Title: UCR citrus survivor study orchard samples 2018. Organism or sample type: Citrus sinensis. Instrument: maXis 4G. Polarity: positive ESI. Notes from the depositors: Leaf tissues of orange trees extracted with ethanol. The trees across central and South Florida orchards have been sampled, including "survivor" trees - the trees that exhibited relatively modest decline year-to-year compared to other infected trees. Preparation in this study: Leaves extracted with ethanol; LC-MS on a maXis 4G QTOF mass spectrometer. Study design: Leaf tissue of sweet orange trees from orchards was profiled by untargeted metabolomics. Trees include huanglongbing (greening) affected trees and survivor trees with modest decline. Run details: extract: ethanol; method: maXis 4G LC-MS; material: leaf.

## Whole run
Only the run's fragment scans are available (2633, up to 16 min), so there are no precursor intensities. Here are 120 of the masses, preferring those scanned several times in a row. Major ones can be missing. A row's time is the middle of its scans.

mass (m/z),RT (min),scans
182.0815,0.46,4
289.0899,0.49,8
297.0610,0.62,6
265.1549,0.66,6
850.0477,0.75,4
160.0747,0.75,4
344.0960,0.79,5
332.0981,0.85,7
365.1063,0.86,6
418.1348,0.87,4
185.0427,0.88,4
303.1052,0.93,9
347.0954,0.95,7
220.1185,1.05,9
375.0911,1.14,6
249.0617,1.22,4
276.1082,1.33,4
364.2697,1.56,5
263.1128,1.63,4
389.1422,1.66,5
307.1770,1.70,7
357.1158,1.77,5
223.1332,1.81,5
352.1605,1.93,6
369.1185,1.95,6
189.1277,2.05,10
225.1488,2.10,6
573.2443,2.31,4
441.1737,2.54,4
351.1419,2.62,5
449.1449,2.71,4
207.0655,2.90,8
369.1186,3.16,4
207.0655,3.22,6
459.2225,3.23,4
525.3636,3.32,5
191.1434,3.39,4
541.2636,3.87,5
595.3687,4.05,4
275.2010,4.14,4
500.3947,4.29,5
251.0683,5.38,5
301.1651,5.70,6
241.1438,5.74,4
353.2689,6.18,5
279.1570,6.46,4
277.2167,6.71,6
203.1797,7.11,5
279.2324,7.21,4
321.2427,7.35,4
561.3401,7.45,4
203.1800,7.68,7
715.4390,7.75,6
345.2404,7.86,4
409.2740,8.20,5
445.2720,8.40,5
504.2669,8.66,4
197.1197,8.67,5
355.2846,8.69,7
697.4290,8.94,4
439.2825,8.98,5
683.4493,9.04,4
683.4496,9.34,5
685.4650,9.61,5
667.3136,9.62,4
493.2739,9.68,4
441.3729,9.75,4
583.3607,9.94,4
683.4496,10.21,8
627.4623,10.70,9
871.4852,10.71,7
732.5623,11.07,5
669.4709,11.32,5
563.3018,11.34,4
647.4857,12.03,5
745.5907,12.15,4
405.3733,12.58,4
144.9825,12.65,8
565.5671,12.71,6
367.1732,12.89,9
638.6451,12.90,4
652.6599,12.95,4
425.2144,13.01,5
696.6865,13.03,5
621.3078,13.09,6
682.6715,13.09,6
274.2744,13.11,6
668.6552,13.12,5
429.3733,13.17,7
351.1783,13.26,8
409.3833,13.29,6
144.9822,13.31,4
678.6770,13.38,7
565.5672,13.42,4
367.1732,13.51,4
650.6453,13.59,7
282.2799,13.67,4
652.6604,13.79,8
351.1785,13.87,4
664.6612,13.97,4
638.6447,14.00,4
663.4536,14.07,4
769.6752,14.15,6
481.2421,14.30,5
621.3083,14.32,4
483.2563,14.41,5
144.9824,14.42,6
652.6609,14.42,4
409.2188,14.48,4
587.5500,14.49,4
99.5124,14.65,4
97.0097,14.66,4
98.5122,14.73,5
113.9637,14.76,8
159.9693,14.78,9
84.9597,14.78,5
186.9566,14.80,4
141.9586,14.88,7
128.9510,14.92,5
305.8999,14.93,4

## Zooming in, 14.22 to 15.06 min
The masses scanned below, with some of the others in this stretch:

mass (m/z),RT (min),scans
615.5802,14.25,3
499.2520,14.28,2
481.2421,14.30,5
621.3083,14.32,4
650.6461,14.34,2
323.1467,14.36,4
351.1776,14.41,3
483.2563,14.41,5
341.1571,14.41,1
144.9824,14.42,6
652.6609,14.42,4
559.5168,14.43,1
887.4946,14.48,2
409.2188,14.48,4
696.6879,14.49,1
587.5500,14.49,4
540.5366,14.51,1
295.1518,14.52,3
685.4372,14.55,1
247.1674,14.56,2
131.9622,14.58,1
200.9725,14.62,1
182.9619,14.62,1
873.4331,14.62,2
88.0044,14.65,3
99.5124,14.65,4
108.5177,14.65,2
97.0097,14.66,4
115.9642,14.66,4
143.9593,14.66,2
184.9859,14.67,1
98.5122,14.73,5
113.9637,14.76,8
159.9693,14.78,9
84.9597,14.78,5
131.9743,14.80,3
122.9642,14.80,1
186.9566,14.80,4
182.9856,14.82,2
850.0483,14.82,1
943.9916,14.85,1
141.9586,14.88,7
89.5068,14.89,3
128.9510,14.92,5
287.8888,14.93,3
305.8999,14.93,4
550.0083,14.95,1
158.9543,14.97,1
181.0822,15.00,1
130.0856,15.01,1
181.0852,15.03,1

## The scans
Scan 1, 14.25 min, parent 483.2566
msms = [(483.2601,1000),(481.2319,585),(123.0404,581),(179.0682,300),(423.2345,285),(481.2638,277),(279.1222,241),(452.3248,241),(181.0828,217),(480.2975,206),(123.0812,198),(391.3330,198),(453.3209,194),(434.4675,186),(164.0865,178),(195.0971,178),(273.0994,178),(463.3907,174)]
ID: Precursor loses C2H4O2 to 423.2345. Small ions: 123.0812 C8H11O+. No confident formula. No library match.

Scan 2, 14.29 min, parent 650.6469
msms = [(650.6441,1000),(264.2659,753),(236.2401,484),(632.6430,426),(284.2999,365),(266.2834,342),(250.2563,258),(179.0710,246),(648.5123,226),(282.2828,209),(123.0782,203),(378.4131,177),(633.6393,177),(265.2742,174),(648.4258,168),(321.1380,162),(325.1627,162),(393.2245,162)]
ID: Best ion formula, uncertain: C42H84NO3+. A better scan would help confirm this. Some main peaks are unassigned, so the spectrum may be mixed.

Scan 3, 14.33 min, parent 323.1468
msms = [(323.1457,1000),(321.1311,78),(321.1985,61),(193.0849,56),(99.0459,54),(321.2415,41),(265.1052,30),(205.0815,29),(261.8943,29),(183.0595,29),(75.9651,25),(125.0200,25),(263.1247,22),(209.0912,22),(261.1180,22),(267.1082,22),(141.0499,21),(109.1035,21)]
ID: Best ion formula, uncertain: C15H24NaO6+.

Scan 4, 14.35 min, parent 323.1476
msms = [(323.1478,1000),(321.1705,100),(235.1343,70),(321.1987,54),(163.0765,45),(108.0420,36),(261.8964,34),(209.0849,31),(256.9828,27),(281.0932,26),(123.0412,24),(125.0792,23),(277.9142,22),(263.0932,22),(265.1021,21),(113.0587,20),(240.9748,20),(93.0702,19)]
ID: Best ion formula, uncertain: C15H24NaO6+. A better scan would help confirm this.

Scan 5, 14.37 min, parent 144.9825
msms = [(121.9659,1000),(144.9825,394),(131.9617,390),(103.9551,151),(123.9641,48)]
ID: Reads as inorganic or metal-containing ion. A better scan would help confirm this. (p = 0.73)

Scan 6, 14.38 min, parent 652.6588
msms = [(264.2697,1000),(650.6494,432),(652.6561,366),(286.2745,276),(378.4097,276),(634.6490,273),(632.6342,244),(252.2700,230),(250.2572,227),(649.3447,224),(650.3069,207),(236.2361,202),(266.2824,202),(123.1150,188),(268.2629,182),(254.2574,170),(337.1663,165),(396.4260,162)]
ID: Best ion formula, uncertain: C42H86NO3+. A better scan would help confirm this.

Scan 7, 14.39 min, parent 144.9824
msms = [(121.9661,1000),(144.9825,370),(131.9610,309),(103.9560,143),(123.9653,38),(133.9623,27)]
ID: Reads as inorganic or metal-containing ion. A better scan would help confirm this. (p = 0.74)

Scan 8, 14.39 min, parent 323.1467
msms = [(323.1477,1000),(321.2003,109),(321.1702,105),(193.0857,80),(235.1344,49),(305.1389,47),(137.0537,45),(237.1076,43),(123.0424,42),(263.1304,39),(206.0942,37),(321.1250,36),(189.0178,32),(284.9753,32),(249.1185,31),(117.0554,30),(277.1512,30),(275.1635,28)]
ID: Best ion formula, uncertain: C15H24NaO6+. A better scan would help confirm this.

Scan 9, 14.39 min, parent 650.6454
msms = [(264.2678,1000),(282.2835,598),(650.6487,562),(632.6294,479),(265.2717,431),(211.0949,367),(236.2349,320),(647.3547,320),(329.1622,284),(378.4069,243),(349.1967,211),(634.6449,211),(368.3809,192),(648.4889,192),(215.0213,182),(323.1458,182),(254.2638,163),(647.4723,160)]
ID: Ion C42H84NO3+, likely [M+H]+ of C42H83NO3; structure open. Some main peaks are unassigned, so the spectrum may be mixed.

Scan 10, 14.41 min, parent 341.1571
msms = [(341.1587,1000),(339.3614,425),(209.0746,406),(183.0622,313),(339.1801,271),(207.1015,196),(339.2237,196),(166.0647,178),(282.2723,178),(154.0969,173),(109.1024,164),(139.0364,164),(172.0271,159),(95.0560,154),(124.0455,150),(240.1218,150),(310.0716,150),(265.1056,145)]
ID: Best ion formula, uncertain: C15H26NaO7+. The call may need more than this one scan.

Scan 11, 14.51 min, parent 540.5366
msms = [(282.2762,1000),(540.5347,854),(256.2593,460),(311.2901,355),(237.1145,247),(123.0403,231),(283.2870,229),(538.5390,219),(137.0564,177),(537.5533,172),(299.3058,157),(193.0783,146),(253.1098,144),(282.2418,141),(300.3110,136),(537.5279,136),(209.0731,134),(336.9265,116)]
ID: The ion is C34H70NO3+. A better scan would help confirm this. Some main peaks are unassigned, so the spectrum may be mixed.

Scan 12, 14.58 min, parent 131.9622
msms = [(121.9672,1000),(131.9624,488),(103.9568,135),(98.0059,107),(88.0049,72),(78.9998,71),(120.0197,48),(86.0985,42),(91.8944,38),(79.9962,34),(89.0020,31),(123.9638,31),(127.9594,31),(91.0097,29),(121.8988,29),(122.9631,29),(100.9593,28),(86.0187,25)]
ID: Reads as inorganic or metal-containing ion. (p = 0.80)

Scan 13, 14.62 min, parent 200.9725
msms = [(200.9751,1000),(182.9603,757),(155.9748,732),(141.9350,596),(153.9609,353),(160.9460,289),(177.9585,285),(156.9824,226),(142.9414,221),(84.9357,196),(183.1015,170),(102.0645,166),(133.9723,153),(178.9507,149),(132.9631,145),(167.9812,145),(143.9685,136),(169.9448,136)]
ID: Reads as inorganic or metal-containing ion. (p = 0.65)

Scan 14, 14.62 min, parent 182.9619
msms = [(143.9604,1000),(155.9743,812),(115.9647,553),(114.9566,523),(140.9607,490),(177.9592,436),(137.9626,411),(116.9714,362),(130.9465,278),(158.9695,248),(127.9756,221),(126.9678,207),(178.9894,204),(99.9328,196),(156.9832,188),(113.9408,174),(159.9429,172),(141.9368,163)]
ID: Reads as inorganic or metal-containing ion. (p = 0.65)

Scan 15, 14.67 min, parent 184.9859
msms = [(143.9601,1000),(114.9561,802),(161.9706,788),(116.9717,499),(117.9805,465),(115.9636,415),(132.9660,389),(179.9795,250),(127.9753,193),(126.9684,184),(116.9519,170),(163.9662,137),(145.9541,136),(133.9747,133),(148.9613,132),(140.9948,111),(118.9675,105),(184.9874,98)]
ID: Reads as inorganic or metal-containing ion. (p = 0.80)

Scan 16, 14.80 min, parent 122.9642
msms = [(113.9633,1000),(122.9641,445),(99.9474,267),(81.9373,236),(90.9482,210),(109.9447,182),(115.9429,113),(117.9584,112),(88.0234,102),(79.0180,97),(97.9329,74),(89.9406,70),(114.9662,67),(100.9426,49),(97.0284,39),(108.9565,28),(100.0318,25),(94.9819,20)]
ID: Reads as inorganic or metal-containing ion. (p = 0.80)

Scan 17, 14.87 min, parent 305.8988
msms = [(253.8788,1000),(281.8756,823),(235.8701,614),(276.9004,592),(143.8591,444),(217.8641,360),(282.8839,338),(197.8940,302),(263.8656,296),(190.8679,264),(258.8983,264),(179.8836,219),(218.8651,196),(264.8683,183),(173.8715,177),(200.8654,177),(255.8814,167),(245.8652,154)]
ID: Reads as inorganic or metal-containing ion. (p = 0.65)

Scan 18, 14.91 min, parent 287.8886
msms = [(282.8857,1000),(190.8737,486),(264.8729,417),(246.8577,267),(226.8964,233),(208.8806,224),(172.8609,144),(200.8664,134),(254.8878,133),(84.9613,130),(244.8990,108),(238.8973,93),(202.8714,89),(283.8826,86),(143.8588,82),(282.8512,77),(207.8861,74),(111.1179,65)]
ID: Reads as inorganic or metal-containing ion. (p = 0.65)

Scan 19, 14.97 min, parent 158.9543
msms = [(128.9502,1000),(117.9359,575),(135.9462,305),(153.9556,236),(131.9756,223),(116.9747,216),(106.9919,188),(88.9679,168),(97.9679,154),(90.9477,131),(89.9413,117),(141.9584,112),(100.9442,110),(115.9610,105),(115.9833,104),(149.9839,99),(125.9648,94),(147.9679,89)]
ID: Reads as inorganic or metal-containing ion. (p = 0.65)

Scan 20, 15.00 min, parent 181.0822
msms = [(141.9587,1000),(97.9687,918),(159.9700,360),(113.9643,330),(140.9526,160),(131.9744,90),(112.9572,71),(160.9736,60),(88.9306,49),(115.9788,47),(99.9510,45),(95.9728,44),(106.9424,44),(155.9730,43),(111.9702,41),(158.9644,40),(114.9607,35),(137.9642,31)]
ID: Reads as inorganic or metal-containing ion. (p = 0.80)

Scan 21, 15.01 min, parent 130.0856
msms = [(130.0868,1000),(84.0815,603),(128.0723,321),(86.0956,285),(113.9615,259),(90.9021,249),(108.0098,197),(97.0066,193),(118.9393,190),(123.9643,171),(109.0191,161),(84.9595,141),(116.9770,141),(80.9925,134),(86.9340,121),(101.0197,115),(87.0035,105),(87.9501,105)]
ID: Precursor loses CO2 to 86.0956. Small ions: 84.0815 C5H10N+. No confident formula. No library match.

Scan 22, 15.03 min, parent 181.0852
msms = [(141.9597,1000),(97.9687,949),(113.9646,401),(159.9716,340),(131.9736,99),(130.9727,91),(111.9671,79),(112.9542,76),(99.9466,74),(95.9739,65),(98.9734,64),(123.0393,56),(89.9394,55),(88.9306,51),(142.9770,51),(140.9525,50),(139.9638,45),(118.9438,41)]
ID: Reads as inorganic or metal-containing ion. (p = 0.80)

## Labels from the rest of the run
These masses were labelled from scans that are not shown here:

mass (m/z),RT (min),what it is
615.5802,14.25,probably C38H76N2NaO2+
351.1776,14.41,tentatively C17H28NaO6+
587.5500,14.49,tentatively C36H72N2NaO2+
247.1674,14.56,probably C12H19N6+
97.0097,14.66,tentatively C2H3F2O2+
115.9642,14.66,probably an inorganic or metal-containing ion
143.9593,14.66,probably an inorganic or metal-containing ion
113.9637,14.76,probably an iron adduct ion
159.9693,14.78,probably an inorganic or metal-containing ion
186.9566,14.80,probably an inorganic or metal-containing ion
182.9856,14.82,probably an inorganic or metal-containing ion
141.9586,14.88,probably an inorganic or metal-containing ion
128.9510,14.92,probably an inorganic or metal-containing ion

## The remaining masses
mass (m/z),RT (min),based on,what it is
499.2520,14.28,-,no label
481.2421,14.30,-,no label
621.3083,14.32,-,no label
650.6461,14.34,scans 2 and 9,probably C42H83NO3 [M+H]+ (the spectrum may be mixed)
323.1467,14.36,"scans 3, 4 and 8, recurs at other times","tentatively C15H24NaO6+ (perhaps background, or a peak's tail)"
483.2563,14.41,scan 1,no label
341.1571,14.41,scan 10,tentatively C15H26NaO7+
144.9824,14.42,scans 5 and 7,probably an inorganic or metal-containing ion
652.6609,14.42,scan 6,tentatively C42H86NO3+
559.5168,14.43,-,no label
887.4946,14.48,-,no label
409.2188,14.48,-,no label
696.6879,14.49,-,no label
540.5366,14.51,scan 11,probably C34H70NO3+ (the spectrum may be mixed)
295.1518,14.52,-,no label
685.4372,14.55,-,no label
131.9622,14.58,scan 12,probably an inorganic or metal-containing ion
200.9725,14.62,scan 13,probably an inorganic or metal-containing ion
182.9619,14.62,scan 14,probably an inorganic or metal-containing ion
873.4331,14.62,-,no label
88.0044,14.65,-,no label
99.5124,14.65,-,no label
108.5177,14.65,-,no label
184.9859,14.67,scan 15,probably an inorganic or metal-containing ion
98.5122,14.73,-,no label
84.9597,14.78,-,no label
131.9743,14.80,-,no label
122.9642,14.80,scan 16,probably an inorganic or metal-containing ion
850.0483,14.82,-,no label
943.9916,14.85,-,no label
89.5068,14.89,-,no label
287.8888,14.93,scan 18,probably an inorganic or metal-containing ion
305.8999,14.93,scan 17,probably an inorganic or metal-containing ion
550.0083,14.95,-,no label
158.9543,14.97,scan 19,probably an inorganic or metal-containing ion
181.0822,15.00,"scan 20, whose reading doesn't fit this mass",no label
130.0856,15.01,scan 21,no label
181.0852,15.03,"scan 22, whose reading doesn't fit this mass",no label